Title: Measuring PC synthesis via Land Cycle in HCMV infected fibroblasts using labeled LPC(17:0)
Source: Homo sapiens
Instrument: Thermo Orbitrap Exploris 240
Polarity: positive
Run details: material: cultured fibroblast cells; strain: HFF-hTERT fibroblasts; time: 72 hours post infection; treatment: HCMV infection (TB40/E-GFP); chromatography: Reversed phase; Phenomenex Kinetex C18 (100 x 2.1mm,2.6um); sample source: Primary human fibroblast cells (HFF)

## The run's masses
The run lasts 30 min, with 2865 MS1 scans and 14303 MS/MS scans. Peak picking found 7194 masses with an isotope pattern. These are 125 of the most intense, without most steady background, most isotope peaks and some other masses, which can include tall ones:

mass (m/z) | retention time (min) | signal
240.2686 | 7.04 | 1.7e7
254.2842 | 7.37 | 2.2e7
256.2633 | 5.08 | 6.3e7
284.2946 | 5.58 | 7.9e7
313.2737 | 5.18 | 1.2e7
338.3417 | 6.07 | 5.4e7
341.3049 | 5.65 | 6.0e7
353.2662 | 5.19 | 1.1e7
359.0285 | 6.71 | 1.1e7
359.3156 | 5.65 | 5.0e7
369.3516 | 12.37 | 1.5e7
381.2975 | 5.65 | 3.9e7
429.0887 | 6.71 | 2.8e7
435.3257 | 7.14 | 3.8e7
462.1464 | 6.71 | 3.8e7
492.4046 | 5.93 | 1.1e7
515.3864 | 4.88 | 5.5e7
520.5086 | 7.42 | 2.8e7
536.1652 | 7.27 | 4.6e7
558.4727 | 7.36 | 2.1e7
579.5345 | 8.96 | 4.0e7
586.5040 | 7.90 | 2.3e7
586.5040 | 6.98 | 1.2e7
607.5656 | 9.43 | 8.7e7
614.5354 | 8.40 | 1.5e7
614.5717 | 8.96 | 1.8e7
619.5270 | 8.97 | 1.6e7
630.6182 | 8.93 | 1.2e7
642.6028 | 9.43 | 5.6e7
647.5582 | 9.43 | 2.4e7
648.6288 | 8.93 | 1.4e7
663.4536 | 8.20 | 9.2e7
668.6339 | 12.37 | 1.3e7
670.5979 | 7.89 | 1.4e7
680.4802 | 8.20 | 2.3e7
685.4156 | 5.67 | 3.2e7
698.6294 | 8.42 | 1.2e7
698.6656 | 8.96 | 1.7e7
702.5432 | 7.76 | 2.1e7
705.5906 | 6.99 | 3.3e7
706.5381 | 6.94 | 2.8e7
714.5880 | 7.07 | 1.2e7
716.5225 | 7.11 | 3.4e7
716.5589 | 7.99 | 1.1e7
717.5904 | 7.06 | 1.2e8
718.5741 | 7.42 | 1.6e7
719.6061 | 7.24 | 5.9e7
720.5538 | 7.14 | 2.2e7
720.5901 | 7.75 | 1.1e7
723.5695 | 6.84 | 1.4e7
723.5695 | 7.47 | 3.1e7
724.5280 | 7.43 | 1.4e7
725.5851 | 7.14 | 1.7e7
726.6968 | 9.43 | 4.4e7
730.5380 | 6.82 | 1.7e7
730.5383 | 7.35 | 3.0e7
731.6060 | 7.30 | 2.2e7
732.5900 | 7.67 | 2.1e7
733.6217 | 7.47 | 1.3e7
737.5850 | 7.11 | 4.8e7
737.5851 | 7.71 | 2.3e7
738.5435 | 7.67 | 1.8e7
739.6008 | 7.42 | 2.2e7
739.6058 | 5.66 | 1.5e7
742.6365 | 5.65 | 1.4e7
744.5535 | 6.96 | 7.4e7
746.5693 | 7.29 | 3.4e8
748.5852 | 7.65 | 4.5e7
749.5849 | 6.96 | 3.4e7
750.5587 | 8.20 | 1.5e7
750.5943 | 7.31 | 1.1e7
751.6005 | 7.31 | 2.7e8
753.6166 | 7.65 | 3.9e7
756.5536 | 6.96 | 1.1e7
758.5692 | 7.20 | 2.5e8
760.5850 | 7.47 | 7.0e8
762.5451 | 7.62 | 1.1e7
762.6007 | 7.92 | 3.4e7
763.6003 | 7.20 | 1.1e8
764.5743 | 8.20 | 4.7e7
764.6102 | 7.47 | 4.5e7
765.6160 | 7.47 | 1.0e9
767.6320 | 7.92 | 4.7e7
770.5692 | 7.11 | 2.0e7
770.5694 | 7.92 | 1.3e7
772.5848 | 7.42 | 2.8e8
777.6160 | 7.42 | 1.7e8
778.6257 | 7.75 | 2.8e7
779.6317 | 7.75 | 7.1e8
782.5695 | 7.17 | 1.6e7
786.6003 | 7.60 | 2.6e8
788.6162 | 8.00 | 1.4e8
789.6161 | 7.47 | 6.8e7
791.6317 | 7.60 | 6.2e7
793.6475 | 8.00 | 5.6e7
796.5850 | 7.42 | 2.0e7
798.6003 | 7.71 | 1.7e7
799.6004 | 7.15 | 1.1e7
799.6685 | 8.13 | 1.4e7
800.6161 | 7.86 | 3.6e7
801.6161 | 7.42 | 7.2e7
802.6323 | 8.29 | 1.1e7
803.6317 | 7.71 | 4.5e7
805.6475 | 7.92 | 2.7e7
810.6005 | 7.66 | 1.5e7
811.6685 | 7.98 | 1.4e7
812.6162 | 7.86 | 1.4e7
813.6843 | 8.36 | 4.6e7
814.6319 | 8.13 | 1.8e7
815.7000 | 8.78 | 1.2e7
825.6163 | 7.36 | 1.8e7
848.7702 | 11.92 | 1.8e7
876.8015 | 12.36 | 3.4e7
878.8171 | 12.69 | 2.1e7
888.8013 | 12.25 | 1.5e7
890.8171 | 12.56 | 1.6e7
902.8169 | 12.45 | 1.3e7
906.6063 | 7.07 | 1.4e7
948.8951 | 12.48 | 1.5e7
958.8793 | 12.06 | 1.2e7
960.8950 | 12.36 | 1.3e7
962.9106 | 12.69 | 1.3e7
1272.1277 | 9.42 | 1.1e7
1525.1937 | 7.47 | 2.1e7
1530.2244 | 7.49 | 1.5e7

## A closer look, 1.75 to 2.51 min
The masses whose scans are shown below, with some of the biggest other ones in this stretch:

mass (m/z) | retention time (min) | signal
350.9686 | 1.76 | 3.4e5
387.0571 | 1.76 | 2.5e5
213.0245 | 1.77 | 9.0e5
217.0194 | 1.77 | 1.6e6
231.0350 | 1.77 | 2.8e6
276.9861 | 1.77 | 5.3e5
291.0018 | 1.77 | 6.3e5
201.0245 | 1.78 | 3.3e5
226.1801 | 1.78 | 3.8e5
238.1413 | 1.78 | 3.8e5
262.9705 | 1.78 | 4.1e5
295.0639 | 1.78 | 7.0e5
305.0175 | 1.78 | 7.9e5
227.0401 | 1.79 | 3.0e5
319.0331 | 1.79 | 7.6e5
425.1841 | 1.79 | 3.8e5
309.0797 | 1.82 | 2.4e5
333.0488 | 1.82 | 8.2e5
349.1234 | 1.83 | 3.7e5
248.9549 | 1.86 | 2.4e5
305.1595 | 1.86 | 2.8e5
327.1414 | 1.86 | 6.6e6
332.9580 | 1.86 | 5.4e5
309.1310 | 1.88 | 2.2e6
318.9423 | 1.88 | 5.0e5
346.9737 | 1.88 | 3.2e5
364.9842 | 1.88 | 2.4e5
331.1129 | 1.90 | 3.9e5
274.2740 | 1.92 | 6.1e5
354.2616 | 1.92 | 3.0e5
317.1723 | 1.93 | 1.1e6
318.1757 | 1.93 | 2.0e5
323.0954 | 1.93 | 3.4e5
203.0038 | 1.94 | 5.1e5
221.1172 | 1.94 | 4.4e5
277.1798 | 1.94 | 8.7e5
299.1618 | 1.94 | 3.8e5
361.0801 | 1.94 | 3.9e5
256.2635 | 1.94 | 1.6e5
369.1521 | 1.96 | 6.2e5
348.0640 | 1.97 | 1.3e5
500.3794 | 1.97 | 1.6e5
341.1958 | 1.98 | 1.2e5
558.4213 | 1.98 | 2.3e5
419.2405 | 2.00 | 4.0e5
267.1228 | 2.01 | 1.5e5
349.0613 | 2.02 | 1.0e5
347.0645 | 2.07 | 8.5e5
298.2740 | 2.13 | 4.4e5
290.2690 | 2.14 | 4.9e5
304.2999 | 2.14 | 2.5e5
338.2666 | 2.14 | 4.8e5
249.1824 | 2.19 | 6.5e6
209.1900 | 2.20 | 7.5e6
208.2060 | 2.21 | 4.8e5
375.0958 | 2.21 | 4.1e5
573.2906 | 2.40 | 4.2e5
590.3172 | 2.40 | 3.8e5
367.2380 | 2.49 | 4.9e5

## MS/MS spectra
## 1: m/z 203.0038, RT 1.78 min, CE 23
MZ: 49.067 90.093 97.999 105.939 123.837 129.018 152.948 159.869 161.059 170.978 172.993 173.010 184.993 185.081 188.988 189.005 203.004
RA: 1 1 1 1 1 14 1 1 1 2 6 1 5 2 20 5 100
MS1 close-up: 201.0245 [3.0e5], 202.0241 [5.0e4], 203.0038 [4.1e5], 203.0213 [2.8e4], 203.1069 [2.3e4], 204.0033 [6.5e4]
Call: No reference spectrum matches. No confident formula. Neutral losses: H2O to 184.993, CH2O to 172.993, CH4O to 170.978.

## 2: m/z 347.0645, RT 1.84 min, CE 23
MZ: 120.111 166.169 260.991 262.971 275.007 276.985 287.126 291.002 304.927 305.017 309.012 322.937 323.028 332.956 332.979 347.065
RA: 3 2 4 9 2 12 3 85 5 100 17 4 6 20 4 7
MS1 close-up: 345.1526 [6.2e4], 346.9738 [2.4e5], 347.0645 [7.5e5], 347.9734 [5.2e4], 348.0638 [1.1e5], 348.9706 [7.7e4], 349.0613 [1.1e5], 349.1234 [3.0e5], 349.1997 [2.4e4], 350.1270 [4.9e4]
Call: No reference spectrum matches. No confident formula. Neutral losses: C3H6 to 305.017, C4H8 to 291.002.

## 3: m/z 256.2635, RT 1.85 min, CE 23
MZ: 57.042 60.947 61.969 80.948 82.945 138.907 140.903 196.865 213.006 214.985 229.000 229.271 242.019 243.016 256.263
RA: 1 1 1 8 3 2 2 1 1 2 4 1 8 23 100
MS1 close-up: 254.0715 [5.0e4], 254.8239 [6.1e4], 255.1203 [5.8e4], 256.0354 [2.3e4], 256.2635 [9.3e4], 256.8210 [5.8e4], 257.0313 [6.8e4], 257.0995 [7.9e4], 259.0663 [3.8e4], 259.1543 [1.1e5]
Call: Tentative composition C16H34NO+. This scan alone may not settle the call.

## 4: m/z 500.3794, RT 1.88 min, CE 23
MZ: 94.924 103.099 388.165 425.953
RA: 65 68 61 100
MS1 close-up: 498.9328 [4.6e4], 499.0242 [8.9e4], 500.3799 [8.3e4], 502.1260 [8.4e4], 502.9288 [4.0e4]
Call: Tentative composition C24H54NO9+. This scan alone may not settle the call.

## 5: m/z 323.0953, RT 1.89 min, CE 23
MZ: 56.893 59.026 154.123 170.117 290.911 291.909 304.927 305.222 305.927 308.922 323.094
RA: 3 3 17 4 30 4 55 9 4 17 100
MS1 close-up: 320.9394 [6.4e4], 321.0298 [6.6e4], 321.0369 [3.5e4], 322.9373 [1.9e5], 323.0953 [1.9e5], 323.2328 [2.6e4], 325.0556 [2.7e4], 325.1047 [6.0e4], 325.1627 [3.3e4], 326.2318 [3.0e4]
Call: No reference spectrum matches. No confident formula. The spectrum may be mixed.

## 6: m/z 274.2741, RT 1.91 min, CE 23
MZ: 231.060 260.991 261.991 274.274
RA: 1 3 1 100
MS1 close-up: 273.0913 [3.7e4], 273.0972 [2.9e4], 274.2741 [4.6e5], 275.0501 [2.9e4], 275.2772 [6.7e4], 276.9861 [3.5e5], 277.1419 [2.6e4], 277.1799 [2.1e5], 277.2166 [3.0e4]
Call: Tentative composition C16H36NO2+. This scan alone may not settle the call.

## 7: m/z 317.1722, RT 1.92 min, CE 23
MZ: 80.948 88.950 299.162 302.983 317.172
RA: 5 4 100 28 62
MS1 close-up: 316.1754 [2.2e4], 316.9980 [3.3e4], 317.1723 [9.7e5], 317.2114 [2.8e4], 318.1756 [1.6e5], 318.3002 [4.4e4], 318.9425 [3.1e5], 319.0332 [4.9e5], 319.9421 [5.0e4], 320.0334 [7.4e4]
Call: Tentative composition C17H26NaO4+. Estimated probability 0.57.
Peak assignments:
317.172 C17H26NaO4+ precursor
299.162 C17H24NaO3+

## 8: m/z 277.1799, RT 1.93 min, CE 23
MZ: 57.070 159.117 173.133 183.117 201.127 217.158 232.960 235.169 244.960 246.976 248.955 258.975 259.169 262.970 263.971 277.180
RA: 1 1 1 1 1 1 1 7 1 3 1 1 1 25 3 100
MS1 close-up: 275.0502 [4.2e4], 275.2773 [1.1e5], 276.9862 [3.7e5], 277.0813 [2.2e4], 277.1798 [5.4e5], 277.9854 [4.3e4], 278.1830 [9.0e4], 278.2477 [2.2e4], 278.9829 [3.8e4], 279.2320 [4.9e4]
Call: Ion formula C17H25O3+; adduct and structure open. This scan alone may not settle the call.

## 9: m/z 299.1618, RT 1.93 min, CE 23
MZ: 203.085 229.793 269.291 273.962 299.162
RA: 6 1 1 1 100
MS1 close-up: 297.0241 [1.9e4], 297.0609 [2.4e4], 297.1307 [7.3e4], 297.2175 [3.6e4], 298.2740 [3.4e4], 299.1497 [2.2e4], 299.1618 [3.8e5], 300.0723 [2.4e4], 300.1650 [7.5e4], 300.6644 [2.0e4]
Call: Comes out with scan 7, whose fragments include this mass, so it may be a piece formed before the scan. Going by this scan only: Ion formula C17H24NaO3+; adduct and structure open. This ion alone may not settle the call.

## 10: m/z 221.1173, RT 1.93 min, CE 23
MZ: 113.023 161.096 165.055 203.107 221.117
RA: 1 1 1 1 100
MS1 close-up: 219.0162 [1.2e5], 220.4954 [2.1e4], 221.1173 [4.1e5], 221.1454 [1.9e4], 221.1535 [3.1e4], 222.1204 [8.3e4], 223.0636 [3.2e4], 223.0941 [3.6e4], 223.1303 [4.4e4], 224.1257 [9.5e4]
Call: C13H17O3+; most likely C13H16O3 as [M+H]+. No structure assigned. Estimated probability 0.71.
Peak assignments:
221.117 C13H17O3+ precursor
203.107 C13H15O2+
165.055 C9H9O3+
161.096 C11H13O+
113.023 C5H5O3+

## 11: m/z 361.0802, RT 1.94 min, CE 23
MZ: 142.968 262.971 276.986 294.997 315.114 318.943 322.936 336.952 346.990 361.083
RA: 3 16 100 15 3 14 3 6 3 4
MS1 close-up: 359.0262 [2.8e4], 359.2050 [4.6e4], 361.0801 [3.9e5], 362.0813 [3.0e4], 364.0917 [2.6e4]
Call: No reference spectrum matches. Formula candidates: C19H22BrO2+, score 0.11.

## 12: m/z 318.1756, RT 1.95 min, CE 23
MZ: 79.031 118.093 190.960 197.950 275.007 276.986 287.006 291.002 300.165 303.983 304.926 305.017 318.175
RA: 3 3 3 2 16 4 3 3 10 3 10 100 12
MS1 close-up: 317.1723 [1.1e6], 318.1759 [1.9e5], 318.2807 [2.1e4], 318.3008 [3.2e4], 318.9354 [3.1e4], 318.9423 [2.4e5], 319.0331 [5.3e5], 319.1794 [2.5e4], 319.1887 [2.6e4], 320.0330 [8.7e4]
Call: Tentative composition C17H26NaO4+. What was isolated is the M+1 isotope of that ion.

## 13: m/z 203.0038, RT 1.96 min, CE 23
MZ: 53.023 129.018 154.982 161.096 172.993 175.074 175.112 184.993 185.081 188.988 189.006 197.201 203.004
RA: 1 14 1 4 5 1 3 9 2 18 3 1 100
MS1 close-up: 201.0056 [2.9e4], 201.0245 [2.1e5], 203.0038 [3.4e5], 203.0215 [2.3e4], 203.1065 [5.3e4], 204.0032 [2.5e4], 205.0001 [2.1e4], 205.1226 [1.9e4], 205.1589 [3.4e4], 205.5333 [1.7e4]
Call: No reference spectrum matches. No confident formula. Neutral losses: H2O to 184.993, CH2O to 172.993.

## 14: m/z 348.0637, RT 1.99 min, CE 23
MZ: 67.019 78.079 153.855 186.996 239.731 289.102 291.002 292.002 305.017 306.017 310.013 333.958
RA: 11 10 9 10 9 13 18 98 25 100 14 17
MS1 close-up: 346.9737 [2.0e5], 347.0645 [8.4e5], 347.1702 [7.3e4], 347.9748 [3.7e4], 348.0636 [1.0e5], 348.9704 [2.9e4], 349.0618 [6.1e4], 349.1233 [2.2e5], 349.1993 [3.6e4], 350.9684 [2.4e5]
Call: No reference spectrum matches. No confident formula. Neutral losses: C3H6 to 306.017, C4H8 to 292.002.

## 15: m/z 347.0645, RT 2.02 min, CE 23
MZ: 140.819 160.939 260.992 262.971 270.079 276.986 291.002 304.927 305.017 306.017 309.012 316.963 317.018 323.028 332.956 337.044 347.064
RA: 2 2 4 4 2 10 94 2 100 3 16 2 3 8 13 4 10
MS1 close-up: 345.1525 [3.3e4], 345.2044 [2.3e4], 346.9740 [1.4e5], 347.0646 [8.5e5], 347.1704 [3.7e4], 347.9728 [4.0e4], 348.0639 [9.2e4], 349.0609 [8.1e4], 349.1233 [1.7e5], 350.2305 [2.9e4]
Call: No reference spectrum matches. No confident formula. Neutral losses: C3H6 to 305.017, C4H8 to 291.002.

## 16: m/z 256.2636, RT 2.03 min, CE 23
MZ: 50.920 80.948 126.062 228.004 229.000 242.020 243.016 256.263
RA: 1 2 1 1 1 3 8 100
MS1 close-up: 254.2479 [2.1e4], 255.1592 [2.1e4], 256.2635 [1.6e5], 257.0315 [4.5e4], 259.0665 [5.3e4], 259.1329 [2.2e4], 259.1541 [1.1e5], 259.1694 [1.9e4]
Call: Tentative composition C16H34NO+. This scan alone may not settle the call.

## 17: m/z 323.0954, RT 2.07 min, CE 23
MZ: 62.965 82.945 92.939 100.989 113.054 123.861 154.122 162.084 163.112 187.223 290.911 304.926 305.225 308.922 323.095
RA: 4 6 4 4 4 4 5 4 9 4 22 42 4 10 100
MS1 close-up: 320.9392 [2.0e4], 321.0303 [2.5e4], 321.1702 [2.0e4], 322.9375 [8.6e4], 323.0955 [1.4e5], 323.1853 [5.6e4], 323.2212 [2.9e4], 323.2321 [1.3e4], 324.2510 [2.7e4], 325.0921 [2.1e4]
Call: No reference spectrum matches. No confident formula. The spectrum may be mixed.

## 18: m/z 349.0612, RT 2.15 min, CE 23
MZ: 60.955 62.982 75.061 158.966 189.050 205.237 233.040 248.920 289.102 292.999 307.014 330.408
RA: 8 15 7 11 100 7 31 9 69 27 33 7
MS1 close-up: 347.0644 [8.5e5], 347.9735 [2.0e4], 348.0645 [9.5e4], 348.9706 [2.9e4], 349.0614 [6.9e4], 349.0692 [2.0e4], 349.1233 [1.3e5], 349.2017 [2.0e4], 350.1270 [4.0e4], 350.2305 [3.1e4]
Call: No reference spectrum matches. No confident formula. Neutral losses: C3H6 to 307.014. The spectrum may be mixed.

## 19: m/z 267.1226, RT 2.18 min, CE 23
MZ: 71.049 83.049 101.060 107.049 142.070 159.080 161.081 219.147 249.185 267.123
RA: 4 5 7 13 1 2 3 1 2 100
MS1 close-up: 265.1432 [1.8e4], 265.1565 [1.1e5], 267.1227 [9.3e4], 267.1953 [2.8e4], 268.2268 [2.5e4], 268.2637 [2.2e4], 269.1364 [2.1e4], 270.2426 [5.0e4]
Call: Ion formula C14H19O5+; adduct and structure open. Estimated probability 0.99.
Peak assignments:
267.123 C14H19O5+ precursor
161.081 C7H13O4+
159.080 C11H11O+
107.049 C7H7O+
101.060 C5H9O2+
83.049 C5H7O+
71.049 C4H7O+

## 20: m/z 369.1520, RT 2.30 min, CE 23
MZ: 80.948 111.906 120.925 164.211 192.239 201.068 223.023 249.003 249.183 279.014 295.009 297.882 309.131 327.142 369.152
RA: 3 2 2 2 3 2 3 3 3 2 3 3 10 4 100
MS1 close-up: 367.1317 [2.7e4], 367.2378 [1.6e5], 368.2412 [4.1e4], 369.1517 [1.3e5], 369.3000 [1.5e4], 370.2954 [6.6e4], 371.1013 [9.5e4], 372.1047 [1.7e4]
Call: Tentative composition C16H26NaO8+.

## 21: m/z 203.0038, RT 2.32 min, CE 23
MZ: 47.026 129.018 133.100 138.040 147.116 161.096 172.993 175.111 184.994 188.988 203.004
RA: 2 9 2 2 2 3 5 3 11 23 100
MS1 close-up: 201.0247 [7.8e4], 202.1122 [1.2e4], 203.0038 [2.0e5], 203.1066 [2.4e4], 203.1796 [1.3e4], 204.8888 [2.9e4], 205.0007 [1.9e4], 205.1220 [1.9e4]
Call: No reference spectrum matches. No confident formula. Neutral losses: H2O to 184.994, CH2O to 172.993.

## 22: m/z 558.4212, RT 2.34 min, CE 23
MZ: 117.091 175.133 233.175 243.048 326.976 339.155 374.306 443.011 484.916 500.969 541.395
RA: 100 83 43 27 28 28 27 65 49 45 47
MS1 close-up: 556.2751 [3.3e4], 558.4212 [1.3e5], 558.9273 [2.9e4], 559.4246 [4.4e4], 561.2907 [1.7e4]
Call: [M+NH4]+ of C27H56O10, probably PPG (9), CC(O)COC(C)COC(C)COC(C)COC(C)COC(C)COC(C)COC(C)COC(C)CO. Estimated probability 0.81. Likely class: Organooxygen compounds. This scan alone may not settle the call.
Peak assignments:
541.395 C27H57O10+
233.175 C12H25O4+
175.133 C9H19O3+
117.091 C6H13O2+
Ranked candidates for C27H56O10 [M+NH4]+:
PPG (9), CC(O)COC(C)COC(C)COC(C)COC(C)COC(C)COC(C)COC(C)COC(C)CO 0.81
something else 0.19

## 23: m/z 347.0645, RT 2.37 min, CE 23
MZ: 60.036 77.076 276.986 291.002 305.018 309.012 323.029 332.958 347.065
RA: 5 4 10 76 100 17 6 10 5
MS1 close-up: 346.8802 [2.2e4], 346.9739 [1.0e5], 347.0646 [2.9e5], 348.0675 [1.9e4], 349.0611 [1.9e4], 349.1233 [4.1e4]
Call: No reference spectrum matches. No confident formula. Neutral losses: C3H6 to 305.018, C4H8 to 291.002.

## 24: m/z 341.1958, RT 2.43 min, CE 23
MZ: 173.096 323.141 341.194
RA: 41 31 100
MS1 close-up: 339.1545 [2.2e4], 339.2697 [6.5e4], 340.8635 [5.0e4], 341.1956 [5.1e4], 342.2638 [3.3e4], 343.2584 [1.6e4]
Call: Tentative composition C18H29O6+. This ion alone may not settle the call. Estimated probability 0.76.
Peak assignments:
341.194 C18H29O6+ precursor
173.096 C12H13O+

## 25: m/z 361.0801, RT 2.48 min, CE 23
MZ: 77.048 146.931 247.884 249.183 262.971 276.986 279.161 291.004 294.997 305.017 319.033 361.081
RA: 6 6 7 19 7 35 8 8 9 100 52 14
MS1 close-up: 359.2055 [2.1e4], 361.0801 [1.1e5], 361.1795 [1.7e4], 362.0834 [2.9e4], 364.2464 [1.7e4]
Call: Likely metal adduct ion. Estimated probability 0.75.

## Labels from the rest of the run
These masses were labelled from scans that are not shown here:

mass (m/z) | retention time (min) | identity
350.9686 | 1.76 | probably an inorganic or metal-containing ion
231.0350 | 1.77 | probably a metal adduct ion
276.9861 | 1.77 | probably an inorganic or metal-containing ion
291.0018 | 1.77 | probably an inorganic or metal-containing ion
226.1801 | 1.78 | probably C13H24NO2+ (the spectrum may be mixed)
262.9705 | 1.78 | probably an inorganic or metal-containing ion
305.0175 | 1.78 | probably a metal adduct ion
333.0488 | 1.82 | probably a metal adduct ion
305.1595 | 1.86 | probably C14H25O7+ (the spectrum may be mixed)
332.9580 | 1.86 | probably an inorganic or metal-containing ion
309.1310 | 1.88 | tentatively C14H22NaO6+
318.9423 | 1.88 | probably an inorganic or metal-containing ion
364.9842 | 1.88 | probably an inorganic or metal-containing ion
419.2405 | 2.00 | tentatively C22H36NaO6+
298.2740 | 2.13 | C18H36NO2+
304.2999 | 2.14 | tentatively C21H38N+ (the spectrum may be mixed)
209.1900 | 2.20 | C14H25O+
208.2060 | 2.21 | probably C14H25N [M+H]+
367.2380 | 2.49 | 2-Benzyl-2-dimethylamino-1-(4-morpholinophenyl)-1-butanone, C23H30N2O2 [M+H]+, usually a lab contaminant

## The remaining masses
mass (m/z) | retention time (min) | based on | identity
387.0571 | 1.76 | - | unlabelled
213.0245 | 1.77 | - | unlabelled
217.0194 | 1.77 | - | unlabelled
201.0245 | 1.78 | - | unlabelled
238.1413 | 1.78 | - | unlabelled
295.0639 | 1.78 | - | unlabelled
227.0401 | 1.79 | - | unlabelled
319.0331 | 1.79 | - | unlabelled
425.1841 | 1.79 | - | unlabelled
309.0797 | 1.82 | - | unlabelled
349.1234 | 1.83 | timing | probably [M+2Na-H]+ of the molecule that gives 305.1595 (C14H24O7)
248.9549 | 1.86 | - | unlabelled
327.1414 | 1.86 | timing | probably [M+Na]+ of the molecule that gives 305.1595 (C14H24O7)
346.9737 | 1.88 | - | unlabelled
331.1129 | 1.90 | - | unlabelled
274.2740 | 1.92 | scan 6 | tentatively C16H36NO2+
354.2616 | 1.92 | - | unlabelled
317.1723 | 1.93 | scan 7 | tentatively C17H26NaO4+
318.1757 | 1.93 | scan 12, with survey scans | probably an isotope peak of 317.1723
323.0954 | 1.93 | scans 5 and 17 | unlabelled
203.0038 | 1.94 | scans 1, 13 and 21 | unlabelled
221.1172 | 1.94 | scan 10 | probably C13H16O3 [M+H]+
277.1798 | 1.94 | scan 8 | probably C17H25O3+
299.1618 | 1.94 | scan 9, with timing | C17H24NaO3+, probably an in-source fragment of the molecule that gives 317.1723 (tentatively C17H26NaO4+)
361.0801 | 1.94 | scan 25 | probably a metal adduct ion
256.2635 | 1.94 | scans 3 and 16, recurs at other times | tentatively C16H34NO+ (perhaps background, or a peak's tail)
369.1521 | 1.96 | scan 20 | tentatively C16H26NaO8+
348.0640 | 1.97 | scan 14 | unlabelled
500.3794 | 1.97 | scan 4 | tentatively C24H54NO9+
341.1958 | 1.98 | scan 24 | tentatively C18H29O6+
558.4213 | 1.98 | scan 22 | likely PPG (9), C27H56O10 [M+NH4]+, usually a lab contaminant
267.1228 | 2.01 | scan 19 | C14H19O5+
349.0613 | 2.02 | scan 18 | unlabelled
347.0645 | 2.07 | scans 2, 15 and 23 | unlabelled
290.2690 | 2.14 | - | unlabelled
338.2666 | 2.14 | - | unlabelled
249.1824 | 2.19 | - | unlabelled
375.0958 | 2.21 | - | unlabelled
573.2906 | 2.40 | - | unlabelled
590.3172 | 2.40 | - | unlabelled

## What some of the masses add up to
- At 1.86 min, 3 masses probably come from one molecule, C14H24O7: 305.1595 [M+H]+, 327.1414 [M+Na]+ and 349.1234 [M+2Na-H]+.